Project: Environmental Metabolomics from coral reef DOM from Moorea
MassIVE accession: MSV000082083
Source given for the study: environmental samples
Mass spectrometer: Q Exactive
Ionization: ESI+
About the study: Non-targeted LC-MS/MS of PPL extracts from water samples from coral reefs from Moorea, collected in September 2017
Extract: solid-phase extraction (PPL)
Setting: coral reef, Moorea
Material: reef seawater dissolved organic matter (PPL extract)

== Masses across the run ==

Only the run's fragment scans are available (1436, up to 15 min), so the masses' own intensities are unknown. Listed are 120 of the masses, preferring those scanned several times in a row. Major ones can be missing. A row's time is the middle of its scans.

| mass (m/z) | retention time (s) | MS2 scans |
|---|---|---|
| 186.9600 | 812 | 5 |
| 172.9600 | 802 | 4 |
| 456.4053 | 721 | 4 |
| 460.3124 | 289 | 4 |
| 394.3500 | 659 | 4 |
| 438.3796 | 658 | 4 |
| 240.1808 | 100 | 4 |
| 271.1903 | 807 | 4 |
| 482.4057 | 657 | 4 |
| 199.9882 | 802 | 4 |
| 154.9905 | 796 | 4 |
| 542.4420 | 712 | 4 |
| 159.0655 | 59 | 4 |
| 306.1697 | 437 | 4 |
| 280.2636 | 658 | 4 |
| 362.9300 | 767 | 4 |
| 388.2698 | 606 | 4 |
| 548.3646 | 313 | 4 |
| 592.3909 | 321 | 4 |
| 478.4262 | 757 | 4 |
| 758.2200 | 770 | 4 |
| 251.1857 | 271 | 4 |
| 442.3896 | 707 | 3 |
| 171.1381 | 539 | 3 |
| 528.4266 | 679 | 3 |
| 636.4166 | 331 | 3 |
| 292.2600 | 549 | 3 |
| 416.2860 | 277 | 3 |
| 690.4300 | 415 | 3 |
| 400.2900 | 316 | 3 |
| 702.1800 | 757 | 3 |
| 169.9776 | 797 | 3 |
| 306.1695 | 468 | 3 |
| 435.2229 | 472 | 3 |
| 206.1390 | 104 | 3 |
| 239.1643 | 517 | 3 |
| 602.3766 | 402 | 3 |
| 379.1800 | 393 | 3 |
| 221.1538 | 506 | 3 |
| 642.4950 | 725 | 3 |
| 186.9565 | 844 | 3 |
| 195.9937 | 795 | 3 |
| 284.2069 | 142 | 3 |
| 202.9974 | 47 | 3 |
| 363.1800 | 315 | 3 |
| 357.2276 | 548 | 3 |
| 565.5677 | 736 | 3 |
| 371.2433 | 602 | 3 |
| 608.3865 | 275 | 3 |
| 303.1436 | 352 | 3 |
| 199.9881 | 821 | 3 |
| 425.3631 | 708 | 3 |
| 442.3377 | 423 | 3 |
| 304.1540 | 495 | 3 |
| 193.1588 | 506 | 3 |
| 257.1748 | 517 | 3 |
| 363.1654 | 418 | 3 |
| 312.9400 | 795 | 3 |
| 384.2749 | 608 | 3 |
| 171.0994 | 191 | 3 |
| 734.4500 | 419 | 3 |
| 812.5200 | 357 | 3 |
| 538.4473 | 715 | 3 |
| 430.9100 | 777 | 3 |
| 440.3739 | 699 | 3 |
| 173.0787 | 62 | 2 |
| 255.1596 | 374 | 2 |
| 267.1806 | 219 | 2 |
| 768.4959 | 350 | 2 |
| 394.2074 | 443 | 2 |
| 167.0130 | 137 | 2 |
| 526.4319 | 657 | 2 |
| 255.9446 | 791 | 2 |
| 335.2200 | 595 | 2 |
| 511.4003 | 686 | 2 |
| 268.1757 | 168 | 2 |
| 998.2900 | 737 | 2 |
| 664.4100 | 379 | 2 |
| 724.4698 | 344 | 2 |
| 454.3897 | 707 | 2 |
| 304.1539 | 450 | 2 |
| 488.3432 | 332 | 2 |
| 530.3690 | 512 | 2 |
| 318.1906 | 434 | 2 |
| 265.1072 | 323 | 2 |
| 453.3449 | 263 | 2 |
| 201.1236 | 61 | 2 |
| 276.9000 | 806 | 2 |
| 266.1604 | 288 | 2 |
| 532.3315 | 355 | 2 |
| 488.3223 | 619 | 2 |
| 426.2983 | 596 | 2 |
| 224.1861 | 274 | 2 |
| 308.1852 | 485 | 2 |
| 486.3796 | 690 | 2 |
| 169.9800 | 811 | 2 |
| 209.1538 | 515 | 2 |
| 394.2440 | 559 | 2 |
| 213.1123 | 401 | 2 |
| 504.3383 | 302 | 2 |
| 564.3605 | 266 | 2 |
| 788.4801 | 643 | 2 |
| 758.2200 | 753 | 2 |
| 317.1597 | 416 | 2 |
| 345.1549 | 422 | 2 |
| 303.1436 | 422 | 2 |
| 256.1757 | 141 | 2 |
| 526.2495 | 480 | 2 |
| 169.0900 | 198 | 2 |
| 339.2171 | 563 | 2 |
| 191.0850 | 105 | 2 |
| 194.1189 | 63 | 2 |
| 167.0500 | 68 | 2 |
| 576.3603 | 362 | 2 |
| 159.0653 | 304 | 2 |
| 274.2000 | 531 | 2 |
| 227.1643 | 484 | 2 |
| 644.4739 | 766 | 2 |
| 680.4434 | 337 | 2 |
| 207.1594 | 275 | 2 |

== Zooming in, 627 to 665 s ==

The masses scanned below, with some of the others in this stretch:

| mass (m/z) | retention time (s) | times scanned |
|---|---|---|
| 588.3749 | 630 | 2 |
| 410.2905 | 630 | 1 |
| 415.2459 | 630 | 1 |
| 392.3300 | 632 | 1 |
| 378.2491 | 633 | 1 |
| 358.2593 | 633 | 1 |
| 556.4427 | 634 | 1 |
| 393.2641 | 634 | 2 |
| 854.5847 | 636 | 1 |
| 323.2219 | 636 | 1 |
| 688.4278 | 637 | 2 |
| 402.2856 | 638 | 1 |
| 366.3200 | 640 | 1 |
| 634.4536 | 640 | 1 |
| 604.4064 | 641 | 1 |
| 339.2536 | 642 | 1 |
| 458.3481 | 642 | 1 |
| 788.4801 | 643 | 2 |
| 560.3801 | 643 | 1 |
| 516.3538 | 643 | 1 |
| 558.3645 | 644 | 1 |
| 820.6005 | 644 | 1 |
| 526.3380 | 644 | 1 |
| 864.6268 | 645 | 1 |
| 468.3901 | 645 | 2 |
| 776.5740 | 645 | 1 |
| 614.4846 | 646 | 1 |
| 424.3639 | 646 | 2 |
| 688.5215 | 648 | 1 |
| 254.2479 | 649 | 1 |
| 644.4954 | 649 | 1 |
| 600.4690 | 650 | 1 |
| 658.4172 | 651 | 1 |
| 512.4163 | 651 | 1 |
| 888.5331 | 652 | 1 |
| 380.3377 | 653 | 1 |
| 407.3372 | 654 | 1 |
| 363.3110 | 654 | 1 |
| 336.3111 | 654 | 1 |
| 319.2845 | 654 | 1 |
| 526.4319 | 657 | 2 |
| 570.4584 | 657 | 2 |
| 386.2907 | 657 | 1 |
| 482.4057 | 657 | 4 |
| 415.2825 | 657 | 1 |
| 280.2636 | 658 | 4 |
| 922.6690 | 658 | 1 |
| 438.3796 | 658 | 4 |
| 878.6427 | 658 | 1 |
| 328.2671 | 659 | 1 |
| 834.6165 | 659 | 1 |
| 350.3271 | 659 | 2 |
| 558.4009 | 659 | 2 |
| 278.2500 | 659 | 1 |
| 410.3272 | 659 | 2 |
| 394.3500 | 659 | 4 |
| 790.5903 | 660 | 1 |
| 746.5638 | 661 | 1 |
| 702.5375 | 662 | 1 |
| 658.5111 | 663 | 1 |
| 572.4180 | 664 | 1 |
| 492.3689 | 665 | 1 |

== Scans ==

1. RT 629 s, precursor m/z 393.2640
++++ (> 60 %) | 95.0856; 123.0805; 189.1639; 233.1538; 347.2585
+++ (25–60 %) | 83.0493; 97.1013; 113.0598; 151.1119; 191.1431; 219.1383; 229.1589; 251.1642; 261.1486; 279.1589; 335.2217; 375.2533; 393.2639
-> Composition C23H37O5+; not identified further.
Peak formulas, by exact mass: 83.0493 C5H7O+ | 95.0856 C7H11+ | 97.1013 C7H13+ | 113.0598 C6H9O2+ | 123.0805 C8H11O+ | 151.1119 C10H15O+ | 189.1639 C14H21+ | 191.1431 C13H19O+ | 219.1383 C14H19O2+ loss of C9H18O3 | 229.1589 C16H21O+ loss of C7H16O4 | 233.1538 C15H21O2+ loss of C8H16O3 | 251.1642 C15H23O3+ loss of C8H14O2 | 261.1486 C16H21O3+ loss of C7H16O2 | 279.1589 C16H23O4+ loss of C7H14O | 335.2217 C20H31O4+ loss of C3H6O | 347.2585 C22H35O3+ loss of CH2O2 | 375.2533 C23H35O4+ loss of H2O | 393.2639 precursor

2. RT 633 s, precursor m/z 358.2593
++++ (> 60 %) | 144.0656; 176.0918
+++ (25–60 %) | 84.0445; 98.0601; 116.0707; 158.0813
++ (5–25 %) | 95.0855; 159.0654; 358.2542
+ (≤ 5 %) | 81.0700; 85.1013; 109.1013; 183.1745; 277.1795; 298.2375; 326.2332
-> Level 3: related to the [M+H]+ ion of aminoadipic-acid-C12:0, CCCCCCCCCCCC(=O)NC(CCCC(=O)O)C(=O)O, with +CH2 (+14.0157 Da). Formula C19H35NO5, [M+H]+. Probably one more CH2 (methylated form or homolog); the site is not known.
Peak formulas, by exact mass: 81.0700 C6H9+ | 84.0445 C4H6NO+ | 85.1013 C6H13+ | 95.0855 C7H11+ | 98.0601 C5H8NO+ | 109.1013 C8H13+ | 116.0707 C5H10NO2+ | 144.0656 C6H10NO3+ | 158.0813 C7H12NO3+ | 159.0654 C7H11O4+ loss of C12H25NO | 176.0918 C7H14NO4+ loss of C12H22O | 183.1745 C12H23O+ loss of C7H13NO4 | 298.2375 C17H32NO3+ loss of C2H4O2 | 326.2332 C18H32NO4+ loss of CH4O

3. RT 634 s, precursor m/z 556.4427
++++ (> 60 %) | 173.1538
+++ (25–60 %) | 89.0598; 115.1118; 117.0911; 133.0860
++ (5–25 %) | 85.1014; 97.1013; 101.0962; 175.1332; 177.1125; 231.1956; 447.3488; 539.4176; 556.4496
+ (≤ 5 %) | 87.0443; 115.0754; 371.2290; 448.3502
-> Likely formula C28H58O9 ([M+NH4]+, ion C28H62NO9+). Class: Organooxygen compounds.
Peak formulas, by exact mass: 85.1014 C6H13+ | 89.0598 C4H9O2+ | 97.1013 C7H13+ | 101.0962 C6H13O+ | 115.1118 C7H15O+ | 117.0911 C6H13O2+ | 133.0860 C6H13O3+ | 173.1538 C10H21O2+ | 175.1332 C9H19O3+ | 177.1125 C8H17O4+ | 231.1956 C13H27O3+ | 371.2290 C16H35O9+ loss of C12H27N | 539.4176 C28H59O9+ loss of NH3

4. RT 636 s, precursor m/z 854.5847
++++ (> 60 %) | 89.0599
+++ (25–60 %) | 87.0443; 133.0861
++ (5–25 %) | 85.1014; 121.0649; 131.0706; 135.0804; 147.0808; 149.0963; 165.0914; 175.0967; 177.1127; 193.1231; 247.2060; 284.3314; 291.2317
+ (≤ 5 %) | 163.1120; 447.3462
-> Composition C43H84NO15+; not identified further.
Peak formulas, by exact mass: 85.1014 C6H13+ | 87.0443 C4H7O2+ | 89.0599 C4H9O2+ | 121.0649 C8H9O+ | 131.0706 C6H11O3+ | 133.0861 C6H13O3+ | 135.0804 C9H11O+ | 147.0808 C10H11O+ | 149.0963 C10H13O+ | 163.1120 C11H15O+ | 165.0914 C10H13O2+ | 175.0967 C8H15O4+ | 177.1127 C8H17O4+ | 193.1231 C12H17O2+ | 247.2060 C17H27O+ | 284.3314 C19H42N+ | 291.2317 C19H31O2+ | 447.3462 C28H47O4+

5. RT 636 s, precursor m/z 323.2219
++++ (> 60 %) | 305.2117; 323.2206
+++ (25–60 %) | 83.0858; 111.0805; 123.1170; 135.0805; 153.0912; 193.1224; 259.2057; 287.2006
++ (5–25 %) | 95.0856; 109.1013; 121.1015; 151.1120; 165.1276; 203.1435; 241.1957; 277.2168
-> Composition C19H31O4+; not identified further.
Peak formulas, by exact mass: 83.0858 C6H11+ | 95.0856 C7H11+ | 109.1013 C8H13+ | 111.0805 C7H11O+ | 121.1015 C9H13+ | 123.1170 C9H15+ | 135.0805 C9H11O+ loss of C10H20O3 | 151.1120 C10H15O+ loss of C9H16O3 | 153.0912 C9H13O2+ loss of C10H18O2 | 165.1276 C11H17O+ loss of C8H14O3 | 193.1224 C12H17O2+ loss of C7H14O2 | 203.1435 C14H19O+ loss of C5H12O3 | 241.1957 C18H25+ | 259.2057 C18H27O+ loss of CH2O2 + H2O | 277.2168 C18H29O2+ loss of CH2O2 | 287.2006 C19H27O2+ loss of 2 H2O | 305.2117 C19H29O3+ loss of H2O | 323.2206 precursor

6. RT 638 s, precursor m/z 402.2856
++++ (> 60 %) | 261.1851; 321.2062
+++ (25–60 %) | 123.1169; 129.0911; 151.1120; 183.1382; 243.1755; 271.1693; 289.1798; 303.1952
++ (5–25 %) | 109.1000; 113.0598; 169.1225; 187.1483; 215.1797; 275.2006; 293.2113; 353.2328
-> Likely formula C21H36O6 ([M+NH4]+, ion C21H40NO6+).
Peak formulas, by exact mass: 113.0598 C6H9O2+ | 123.1169 C9H15+ | 129.0911 C7H13O2+ | 151.1120 C10H15O+ | 169.1225 C10H17O2+ | 183.1382 C11H19O2+ | 187.1483 C14H19+ | 215.1797 C16H23+ | 271.1693 C18H23O2+ | 275.2006 C18H27O2+ | 289.1798 C18H25O3+ | 293.2113 C18H29O3+ | 303.1952 C19H27O3+ | 321.2062 C19H29O4+ | 353.2328 C20H33O5+

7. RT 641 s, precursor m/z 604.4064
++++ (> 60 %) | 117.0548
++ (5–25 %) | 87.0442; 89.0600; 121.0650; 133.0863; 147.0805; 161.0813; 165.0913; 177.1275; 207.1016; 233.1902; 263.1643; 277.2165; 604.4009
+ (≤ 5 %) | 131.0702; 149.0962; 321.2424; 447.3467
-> Likely formula C31H54O10 ([M+NH4]+, ion C31H58NO10+).
Peak formulas, by exact mass: 87.0442 C4H7O2+ | 89.0600 C4H9O2+ | 117.0548 C5H9O3+ | 121.0650 C8H9O+ | 133.0863 C6H13O3+ | 147.0805 C10H11O+ | 161.0813 C7H13O4+ | 165.0913 C10H13O2+ | 177.1275 C12H17O+ | 207.1016 C12H15O3+ | 233.1902 C16H25O+ | 263.1643 C16H23O3+ | 277.2165 C18H29O2+ | 604.4009 precursor
Ranked candidates for C31H54O10 [M+NH4]+: COC(=O)COCCOCCOCCOCCOCCOCCOCCOc1ccc(C(C)(C)CC(C)(C)C)cc1 (in silico): 17% | CCCCCCCCc1ccc(OCCOCCOCCOCCOCCOCCOCCOCC(=O)OC)cc1: 10% | none of these: 73%

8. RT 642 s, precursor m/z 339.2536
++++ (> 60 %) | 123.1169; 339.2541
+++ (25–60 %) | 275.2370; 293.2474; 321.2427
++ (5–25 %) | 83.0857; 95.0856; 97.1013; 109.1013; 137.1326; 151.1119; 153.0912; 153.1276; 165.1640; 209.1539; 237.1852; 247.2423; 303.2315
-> Likely formula C20H34O4 ([M+H]+, ion C20H35O4+).
Peak formulas, by exact mass: 83.0857 C6H11+ | 95.0856 C7H11+ | 97.1013 C7H13+ | 109.1013 C8H13+ | 123.1169 C9H15+ | 137.1326 C10H17+ | 151.1119 C10H15O+ loss of C10H20O3 | 153.0912 C9H13O2+ loss of C11H22O2 | 153.1276 C10H17O+ loss of C10H18O3 | 165.1640 C12H21+ loss of C8H14O4 | 209.1539 C13H21O2+ loss of C7H14O2 | 237.1852 C15H25O2+ loss of C5H10O2 | 247.2423 C18H31+ loss of C2H4O4 | 275.2370 C19H31O+ loss of CH2O2 + H2O | 293.2474 C19H33O2+ loss of CH2O2 | 303.2315 C20H31O2+ loss of 2 H2O | 321.2427 C20H33O3+ loss of H2O | 339.2541 precursor

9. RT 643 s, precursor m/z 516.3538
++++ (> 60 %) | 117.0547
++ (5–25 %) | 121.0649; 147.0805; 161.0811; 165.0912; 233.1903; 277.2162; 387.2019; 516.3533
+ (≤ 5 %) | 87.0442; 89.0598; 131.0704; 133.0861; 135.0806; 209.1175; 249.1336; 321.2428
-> Likely formula C27H46O8 ([M+NH4]+, ion C27H50NO8+). Class: Benzene and substituted derivatives.
Peak formulas, by exact mass: 87.0442 C4H7O2+ | 117.0547 C5H9O3+ | 121.0649 C8H9O+ | 147.0805 C10H11O+ | 161.0811 C7H13O4+ | 165.0912 C10H13O2+ | 209.1175 C12H17O3+ | 233.1903 C16H25O+ | 277.2162 C18H29O2+ | 387.2019 C19H31O8+ loss of C8H19N | 516.3533 precursor
Ranked candidates for C27H46O8 [M+NH4]+: COC(=O)COCCOCCOCCOCCOCCOc1ccc(C(C)(C)CC(C)(C)C)cc1 (in silico): 23% | none of these: 77%

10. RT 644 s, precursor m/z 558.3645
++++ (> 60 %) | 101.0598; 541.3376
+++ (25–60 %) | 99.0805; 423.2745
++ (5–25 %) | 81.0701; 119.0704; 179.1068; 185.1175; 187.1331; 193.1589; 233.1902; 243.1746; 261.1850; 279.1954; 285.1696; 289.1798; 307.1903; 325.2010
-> Likely formula C29H48O9 ([M+NH4]+, ion C29H52NO9+).
Peak formulas, by exact mass: 81.0701 C6H9+ | 99.0805 C6H11O+ | 101.0598 C5H9O2+ | 119.0704 C5H11O3+ | 179.1068 C11H15O2+ | 185.1175 C10H17O3+ | 187.1331 C10H19O3+ | 193.1589 C13H21O+ | 233.1902 C16H25O+ | 243.1746 C17H23O+ | 261.1850 C17H25O2+ | 279.1954 C17H27O3+ | 285.1696 C15H25O5+ | 289.1798 C18H25O3+ | 307.1903 C18H27O4+ | 325.2010 C18H29O5+ | 423.2745 C24H39O6+ loss of C5H13NO3 | 541.3376 C29H49O9+ loss of NH3

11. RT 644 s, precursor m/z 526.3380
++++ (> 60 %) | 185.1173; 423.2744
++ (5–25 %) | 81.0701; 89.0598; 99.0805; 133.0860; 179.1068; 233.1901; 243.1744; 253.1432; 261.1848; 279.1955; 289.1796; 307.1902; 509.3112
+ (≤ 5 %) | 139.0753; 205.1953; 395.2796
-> Likely formula C28H44O8 ([M+NH4]+, ion C28H48NO8+).
Peak formulas, by exact mass: 81.0701 C6H9+ | 99.0805 C6H11O+ | 139.0753 C8H11O2+ | 179.1068 C11H15O2+ | 185.1173 C10H17O3+ | 205.1953 C15H25+ | 233.1901 C16H25O+ | 243.1744 C17H23O+ | 253.1432 C14H21O4+ | 261.1848 C17H25O2+ | 279.1955 C17H27O3+ | 289.1796 C18H25O3+ | 307.1902 C18H27O4+ | 395.2796 C23H39O5+ loss of C5H9NO3 | 423.2744 C24H39O6+ loss of C4H9NO2 | 509.3112 C28H45O8+ loss of NH3

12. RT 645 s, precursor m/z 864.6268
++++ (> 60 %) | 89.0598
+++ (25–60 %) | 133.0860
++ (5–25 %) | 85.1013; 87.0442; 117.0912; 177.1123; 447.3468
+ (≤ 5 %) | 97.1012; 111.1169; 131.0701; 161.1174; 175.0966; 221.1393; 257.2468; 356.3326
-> Likely formula C42H86O16 ([M+NH4]+, ion C42H90NO16+). Class: Organooxygen compounds.
Peak formulas, by exact mass: 85.1013 C6H13+ | 87.0442 C4H7O2+ | 89.0598 C4H9O2+ | 117.0912 C6H13O2+ | 133.0860 C6H13O3+ | 177.1123 C8H17O4+ | 221.1393 C10H21O5+ | 257.2468 C16H33O2+ | 356.3326 C25H42N+ | 447.3468 C28H47O4+

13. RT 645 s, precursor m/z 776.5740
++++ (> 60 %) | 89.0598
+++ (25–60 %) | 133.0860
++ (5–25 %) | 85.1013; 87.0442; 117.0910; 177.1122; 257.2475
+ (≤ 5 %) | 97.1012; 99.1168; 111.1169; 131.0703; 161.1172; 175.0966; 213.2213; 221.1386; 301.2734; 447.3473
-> Likely formula C38H78O14 ([M+NH4]+, ion C38H82NO14+).
Peak formulas, by exact mass: 85.1013 C6H13+ | 87.0442 C4H7O2+ | 89.0598 C4H9O2+ | 117.0910 C6H13O2+ | 133.0860 C6H13O3+ | 177.1122 C8H17O4+ | 257.2475 C16H33O2+

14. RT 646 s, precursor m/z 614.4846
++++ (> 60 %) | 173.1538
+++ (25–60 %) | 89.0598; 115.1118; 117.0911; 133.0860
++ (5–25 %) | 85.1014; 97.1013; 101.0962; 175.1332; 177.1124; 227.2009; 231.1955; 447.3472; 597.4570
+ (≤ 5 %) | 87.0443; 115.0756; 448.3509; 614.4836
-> Likely formula C31H64O10 ([M+NH4]+, ion C31H68NO10+). Class: Organooxygen compounds.
Peak formulas, by exact mass: 85.1014 C6H13+ | 89.0598 C4H9O2+ | 97.1013 C7H13+ | 101.0962 C6H13O+ | 115.1118 C7H15O+ | 117.0911 C6H13O2+ | 133.0860 C6H13O3+ | 173.1538 C10H21O2+ | 175.1332 C9H19O3+ | 177.1124 C8H17O4+ | 227.2009 C14H27O2+ | 231.1955 C13H27O3+ | 597.4570 C31H65O10+ loss of NH3 | 614.4836 precursor
Ranked candidates for C31H64O10 [M+NH4]+: CCCCOCC(C)OCC(C)OCC(C)OCC(C)OCC(C)OCC(C)OCC(C)OCC(C)OCC(C)O: 43% | CCCCOC(C)COC(C)COC(C)COC(C)COC(C)COC(C)COC(C)COC(C)COC(C)CO: 14% | none of these: 43%

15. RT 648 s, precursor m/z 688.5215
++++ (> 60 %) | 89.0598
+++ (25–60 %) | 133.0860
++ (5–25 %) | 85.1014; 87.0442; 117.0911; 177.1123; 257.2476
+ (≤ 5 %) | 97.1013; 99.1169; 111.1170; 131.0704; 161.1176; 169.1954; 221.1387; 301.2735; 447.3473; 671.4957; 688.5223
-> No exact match. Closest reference: Polidocanol, CCCCCCCCCCCCOCCOCCOCCOCCOCCOCCOCCOCCOCCO ([M+NH4]+ 600.4681), shifted by +88.0524 (+C4H8O2). Ion C34H74NO12+, neutral C34H70O12. The scaffold is a hypothesis.
Peak formulas, by exact mass: 85.1014 C6H13+ | 87.0442 C4H7O2+ | 89.0598 C4H9O2+ | 97.1013 C7H13+ | 99.1169 C7H15+ | 111.1170 C8H15+ | 117.0911 C6H13O2+ | 131.0704 C6H11O3+ | 133.0860 C6H13O3+ | 161.1176 C8H17O3+ | 169.1954 C12H25+ | 177.1123 C8H17O4+ | 221.1387 C10H21O5+ | 257.2476 C16H33O2+ | 301.2735 C18H37O3+ | 671.4957 C34H71O12+ loss of NH3 | 688.5223 precursor

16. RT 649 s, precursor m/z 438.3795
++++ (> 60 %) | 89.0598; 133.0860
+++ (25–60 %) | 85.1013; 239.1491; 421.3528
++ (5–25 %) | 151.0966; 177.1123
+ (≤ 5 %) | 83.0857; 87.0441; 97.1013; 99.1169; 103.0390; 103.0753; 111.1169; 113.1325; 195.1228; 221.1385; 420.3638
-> Likely formula C23H48O6 ([M+NH4]+, ion C23H52NO6+). Class: Organooxygen compounds.
Peak formulas, by exact mass: 85.1013 C6H13+ | 111.1169 C8H15+ | 151.0966 C6H15O4+ | 195.1228 C8H19O5+ | 239.1491 C10H23O6+ loss of C13H29N | 421.3528 C23H49O6+ loss of NH3

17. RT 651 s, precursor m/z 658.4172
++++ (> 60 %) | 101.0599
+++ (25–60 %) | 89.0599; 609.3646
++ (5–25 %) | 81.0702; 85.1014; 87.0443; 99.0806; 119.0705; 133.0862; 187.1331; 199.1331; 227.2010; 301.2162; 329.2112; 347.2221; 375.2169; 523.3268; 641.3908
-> Likely formula C34H56O11 ([M+NH4]+, ion C34H60NO11+).
Peak formulas, by exact mass: 81.0702 C6H9+ | 85.1014 C6H13+ | 87.0443 C4H7O2+ | 89.0599 C4H9O2+ | 99.0806 C6H11O+ | 101.0599 C5H9O2+ | 119.0705 C5H11O3+ | 133.0862 C6H13O3+ | 187.1331 C10H19O3+ | 199.1331 C11H19O3+ | 227.2010 C14H27O2+ | 301.2162 C20H29O2+ | 329.2112 C21H29O3+ | 347.2221 C21H31O4+ | 523.3268 C29H47O8+ loss of C5H13NO3 | 609.3646 C33H53O10+ | 641.3908 C34H57O11+ loss of NH3

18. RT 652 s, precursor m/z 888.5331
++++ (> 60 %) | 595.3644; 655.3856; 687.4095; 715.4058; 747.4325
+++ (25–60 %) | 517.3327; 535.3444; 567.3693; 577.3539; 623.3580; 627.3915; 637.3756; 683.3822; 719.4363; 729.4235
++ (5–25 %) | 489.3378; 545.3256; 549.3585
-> Not annotated.

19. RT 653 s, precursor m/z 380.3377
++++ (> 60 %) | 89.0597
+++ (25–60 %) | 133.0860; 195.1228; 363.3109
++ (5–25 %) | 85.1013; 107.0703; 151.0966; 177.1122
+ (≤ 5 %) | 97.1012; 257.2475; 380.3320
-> [M+NH4]+ of C20H42O5; probably 3,6,9,12-Tetraoxatetracosan-1-ol, CCCCCCCCCCCCOCCOCCOCCOCCO or a near isomer. Class: Organooxygen compounds.
Peak formulas, by exact mass: 85.1013 C6H13+ | 107.0703 C4H11O3+ | 151.0966 C6H15O4+ | 195.1228 C8H19O5+ loss of C12H27N | 363.3109 C20H43O5+ loss of NH3

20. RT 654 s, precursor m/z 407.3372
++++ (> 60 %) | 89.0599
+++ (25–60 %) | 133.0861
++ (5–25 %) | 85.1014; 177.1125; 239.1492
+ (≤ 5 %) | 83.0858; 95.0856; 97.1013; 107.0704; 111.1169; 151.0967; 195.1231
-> Formula C22H46O6, ion [M+H]+. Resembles Laureth-5 (CCCCCCCCCCCCOCCOCCOCCOCCOCCO) but not peak for peak; possibly an isomer. Chain isomers are possible. Compound class: Organooxygen compounds.
Peak formulas, by exact mass: 85.1014 C6H13+ | 97.1013 C7H13+ | 111.1169 C8H15+ | 151.0967 C6H15O4+ | 195.1231 C8H19O5+ | 239.1492 C10H23O6+ loss of C12H24

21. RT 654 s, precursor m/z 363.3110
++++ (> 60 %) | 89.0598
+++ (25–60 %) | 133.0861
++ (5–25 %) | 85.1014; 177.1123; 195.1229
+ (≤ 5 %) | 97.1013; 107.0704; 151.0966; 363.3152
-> Appears at about the same time as scan 19, and the two masses fit one molecule, C20H42O5, as [M+NH4]+ there and [M+H]+ here. That would make the ion C20H43O5+.
Peak formulas, by exact mass: 85.1014 C6H13+ | 107.0704 C4H11O3+ | 151.0966 C6H15O4+ | 195.1229 C8H19O5+ loss of C12H24 | 363.3152 precursor

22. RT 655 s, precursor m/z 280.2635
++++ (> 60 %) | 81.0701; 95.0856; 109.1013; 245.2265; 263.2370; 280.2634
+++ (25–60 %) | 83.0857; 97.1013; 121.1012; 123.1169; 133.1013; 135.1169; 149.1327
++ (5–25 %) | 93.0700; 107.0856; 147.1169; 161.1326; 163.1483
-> Composition C18H34NO+; not identified further. Class: Fatty Acyls.
Peak formulas, by exact mass: 81.0701 C6H9+ loss of C12H25NO | 83.0857 C6H11+ loss of C12H23NO | 93.0700 C7H9+ loss of C11H25NO | 95.0856 C7H11+ loss of C11H23NO | 97.1013 C7H13+ loss of C11H21NO | 107.0856 C8H11+ loss of C10H23NO | 109.1013 C8H13+ loss of C10H21NO | 121.1012 C9H13+ loss of C9H21NO | 123.1169 C9H15+ loss of C9H19NO | 133.1013 C10H13+ | 135.1169 C10H15+ loss of C8H19NO | 147.1169 C11H15+ | 149.1327 C11H17+ loss of C7H17NO | 163.1483 C12H19+ loss of C6H15NO | 245.2265 C18H29+ loss of H2O + NH3 | 263.2370 C18H31O+ loss of NH3 | 280.2634 precursor

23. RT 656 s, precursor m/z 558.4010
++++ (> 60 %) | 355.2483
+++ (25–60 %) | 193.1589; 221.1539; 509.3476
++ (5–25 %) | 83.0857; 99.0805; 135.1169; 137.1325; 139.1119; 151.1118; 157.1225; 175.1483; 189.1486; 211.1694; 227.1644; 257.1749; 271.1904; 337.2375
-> Likely formula C30H52O8 ([M+NH4]+, ion C30H56NO8+).
Peak formulas, by exact mass: 83.0857 C6H11+ | 99.0805 C6H11O+ | 135.1169 C10H15+ | 137.1325 C10H17+ | 139.1119 C9H15O+ | 151.1118 C10H15O+ | 157.1225 C9H17O2+ | 175.1483 C13H19+ | 189.1486 C10H21O3+ | 193.1589 C13H21O+ | 211.1694 C13H23O2+ | 221.1539 C14H21O2+ | 227.1644 C13H23O3+ | 257.1749 C14H25O4+ | 271.1904 C15H27O4+ | 337.2375 C20H33O4+ | 355.2483 C20H35O5+ | 509.3476 C29H49O7+

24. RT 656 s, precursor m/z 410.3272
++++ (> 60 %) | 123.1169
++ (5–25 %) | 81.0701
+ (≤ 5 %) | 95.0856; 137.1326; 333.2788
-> Composition C24H44NO4+; not identified further.
Peak formulas, by exact mass: 81.0701 C6H9+ | 123.1169 C9H15+

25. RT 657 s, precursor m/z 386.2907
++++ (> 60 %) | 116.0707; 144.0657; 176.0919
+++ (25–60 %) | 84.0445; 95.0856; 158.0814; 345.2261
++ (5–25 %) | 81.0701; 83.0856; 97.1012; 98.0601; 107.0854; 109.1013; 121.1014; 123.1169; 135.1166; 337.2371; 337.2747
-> Likely formula C21H39NO5 ([M+H]+, ion C21H40NO5+).
Peak formulas, by exact mass: 81.0701 C6H9+ | 83.0856 C6H11+ | 84.0445 C4H6NO+ | 95.0856 C7H11+ | 97.1012 C7H13+ | 98.0601 C5H8NO+ | 107.0854 C8H11+ | 109.1013 C8H13+ | 116.0707 C5H10NO2+ | 121.1014 C9H13+ | 123.1169 C9H15+ | 135.1166 C10H15+ | 144.0657 C6H10NO3+ | 158.0814 C7H12NO3+ | 176.0919 C7H14NO4+ | 337.2371 C20H33O4+
Ranked candidates for C21H39NO5 [M+H]+: dimethyl 2-(tetradecanoylamino)pentanedioate, CCCCCCCCCCCCCC(=O)NC(CCC(=O)OC)C(=O)OC: 21% | none of these: 79%

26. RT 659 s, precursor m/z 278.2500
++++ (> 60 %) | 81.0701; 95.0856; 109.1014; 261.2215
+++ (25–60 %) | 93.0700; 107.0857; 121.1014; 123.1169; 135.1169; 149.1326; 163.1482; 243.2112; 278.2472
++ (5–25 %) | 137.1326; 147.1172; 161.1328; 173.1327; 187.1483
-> By mass alone: 161.1328 C12H17+, 147.1172 C11H15+, 121.1014 C9H13+, 109.1014 C8H13+, 81.0701 C6H9+.

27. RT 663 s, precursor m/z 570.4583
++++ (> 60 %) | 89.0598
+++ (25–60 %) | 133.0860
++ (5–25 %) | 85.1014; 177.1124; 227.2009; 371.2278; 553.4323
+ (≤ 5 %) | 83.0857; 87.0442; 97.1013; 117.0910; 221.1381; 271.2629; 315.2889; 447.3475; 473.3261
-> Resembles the [M+NH4]+ spectrum of Polidocanol (CCCCCCCCCCCCOCCOCCOCCOCCOCCOCCOCCOCCOCCO, m/z 600.4681); the precursor differs by -CH2O. Likely C29H60O9, observed as [M+NH4]+. The link is tentative.
Peak formulas, by exact mass: 83.0857 C6H11+ | 85.1014 C6H13+ | 87.0442 C4H7O2+ | 89.0598 C4H9O2+ | 97.1013 C7H13+ | 117.0910 C6H13O2+ | 133.0860 C6H13O3+ | 177.1124 C8H17O4+ | 221.1381 C10H21O5+ | 271.2629 C17H35O2+ | 371.2278 C16H35O9+ loss of C13H29N | 553.4323 C29H61O9+ loss of NH3

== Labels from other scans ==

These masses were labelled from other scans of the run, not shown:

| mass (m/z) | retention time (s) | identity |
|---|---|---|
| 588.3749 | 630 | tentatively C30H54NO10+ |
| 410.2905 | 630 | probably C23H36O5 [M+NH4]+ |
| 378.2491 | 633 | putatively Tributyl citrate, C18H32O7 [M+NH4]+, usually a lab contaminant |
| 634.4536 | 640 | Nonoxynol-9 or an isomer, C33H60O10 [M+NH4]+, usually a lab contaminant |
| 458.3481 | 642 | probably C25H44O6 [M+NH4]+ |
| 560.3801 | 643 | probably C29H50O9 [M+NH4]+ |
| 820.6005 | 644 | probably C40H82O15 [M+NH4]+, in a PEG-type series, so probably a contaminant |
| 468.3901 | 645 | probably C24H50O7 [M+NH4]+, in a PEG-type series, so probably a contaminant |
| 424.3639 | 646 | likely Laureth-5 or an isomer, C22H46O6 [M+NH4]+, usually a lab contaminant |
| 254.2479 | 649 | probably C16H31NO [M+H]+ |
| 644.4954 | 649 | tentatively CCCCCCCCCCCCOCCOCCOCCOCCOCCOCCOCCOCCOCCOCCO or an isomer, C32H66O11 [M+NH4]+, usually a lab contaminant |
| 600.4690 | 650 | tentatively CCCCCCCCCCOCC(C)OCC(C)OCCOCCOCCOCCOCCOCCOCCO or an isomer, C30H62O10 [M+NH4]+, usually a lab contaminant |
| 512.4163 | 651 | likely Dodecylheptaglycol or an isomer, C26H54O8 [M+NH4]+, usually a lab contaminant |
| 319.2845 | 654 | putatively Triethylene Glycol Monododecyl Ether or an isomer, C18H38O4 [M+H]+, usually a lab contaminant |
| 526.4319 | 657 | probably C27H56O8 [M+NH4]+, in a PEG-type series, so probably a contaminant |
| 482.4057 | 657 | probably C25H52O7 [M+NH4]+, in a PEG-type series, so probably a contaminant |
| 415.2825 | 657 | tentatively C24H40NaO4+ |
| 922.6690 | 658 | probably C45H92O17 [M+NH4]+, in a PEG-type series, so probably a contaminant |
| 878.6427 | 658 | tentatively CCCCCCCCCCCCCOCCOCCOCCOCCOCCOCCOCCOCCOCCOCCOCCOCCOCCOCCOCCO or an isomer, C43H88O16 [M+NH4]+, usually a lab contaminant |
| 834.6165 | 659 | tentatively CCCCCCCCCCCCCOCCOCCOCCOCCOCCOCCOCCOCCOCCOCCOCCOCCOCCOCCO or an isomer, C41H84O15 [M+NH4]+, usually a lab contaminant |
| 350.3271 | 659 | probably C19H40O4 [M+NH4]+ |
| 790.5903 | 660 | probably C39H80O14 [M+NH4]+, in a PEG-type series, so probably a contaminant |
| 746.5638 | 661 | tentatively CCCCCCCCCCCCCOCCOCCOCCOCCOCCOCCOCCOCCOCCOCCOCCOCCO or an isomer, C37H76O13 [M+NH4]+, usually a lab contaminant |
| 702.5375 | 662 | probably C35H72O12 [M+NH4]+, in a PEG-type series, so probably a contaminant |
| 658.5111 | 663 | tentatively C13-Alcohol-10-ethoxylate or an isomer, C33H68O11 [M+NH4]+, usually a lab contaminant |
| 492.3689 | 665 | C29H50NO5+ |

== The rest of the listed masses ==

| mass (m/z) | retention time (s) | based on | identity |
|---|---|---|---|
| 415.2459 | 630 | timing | probably [M+Na]+ of the molecule that gives 410.2905 (C23H36O5) |
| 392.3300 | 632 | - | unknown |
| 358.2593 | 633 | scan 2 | probably C19H35NO5 [M+H]+ |
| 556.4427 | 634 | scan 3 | probably C28H58O9 [M+NH4]+, in a PEG-type series, so probably a contaminant |
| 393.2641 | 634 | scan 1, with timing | probably [M+H]+ of the molecule that gives 410.2905 (C23H36O5) |
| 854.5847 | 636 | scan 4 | C43H84NO15+ |
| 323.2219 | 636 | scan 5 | C19H31O4+ |
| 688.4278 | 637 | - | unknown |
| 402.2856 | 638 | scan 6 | probably C21H36O6 [M+NH4]+ |
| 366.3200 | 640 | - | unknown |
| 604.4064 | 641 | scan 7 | probably C31H54O10 [M+NH4]+ |
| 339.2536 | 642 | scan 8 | probably C20H34O4 [M+H]+ |
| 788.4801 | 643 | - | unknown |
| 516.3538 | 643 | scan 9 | probably C27H46O8 [M+NH4]+ |
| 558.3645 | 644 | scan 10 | probably C29H48O9 [M+NH4]+ |
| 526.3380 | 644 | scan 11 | probably C28H44O8 [M+NH4]+ |
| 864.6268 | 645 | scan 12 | probably C42H86O16 [M+NH4]+, in a PEG-type series, so probably a contaminant |
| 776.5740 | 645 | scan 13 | probably C38H78O14 [M+NH4]+, in a PEG-type series, so probably a contaminant |
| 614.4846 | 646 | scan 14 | probably C31H64O10 [M+NH4]+, in a PEG-type series, so probably a contaminant |
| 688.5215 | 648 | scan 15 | probably C34H70O12 [M+NH4]+, in a PEG-type series, so probably a contaminant |
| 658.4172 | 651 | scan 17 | probably C34H56O11 [M+NH4]+ |
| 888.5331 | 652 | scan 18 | unknown |
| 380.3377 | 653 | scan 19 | likely 3,6,9,12-Tetraoxatetracosan-1-ol or an isomer, C20H42O5 [M+NH4]+, usually a lab contaminant |
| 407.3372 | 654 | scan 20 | tentatively Laureth-5 or an isomer, C22H46O6 [M+H]+, usually a lab contaminant |
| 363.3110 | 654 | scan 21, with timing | probably [M+H]+ of the molecule that gives 380.3377 (likely 3,6,9,12-Tetraoxatetracosan-1-ol or an isomer), usually a lab contaminant |
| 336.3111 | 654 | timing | probably [M+NH4]+ of the molecule that gives 319.2845 (putatively Triethylene Glycol Monododecyl Ether or an isomer), usually a lab contaminant |
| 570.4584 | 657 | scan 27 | probably C29H60O9 [M+NH4]+, in a PEG-type series, so probably a contaminant |
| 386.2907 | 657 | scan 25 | probably C21H39NO5 [M+H]+ |
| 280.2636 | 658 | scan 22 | C18H34NO+ |
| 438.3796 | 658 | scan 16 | probably C23H48O6 [M+NH4]+, in a PEG-type series, so probably a contaminant |
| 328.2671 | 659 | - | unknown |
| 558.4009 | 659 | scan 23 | probably C30H52O8 [M+NH4]+ |
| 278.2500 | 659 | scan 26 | unknown |
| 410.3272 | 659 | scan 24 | C24H44NO4+ |
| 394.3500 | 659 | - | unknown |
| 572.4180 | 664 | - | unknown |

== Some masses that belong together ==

- At 630 s, 3 masses probably come from one molecule, C23H36O5: 410.2905 [M+NH4]+, 393.2641 [M+H]+ and 415.2459 [M+Na]+.
- At 653 s, 2 masses probably come from one molecule, likely 3,6,9,12-Tetraoxatetracosan-1-ol or an isomer (C20H42O5), usually a lab contaminant: 380.3377 [M+NH4]+ and 363.3110 [M+H]+.
- At 654 s, 2 masses probably come from one molecule, putatively Triethylene Glycol Monododecyl Ether or an isomer (C18H38O4), usually a lab contaminant: 319.2845 [M+H]+ and 336.3111 [M+NH4]+.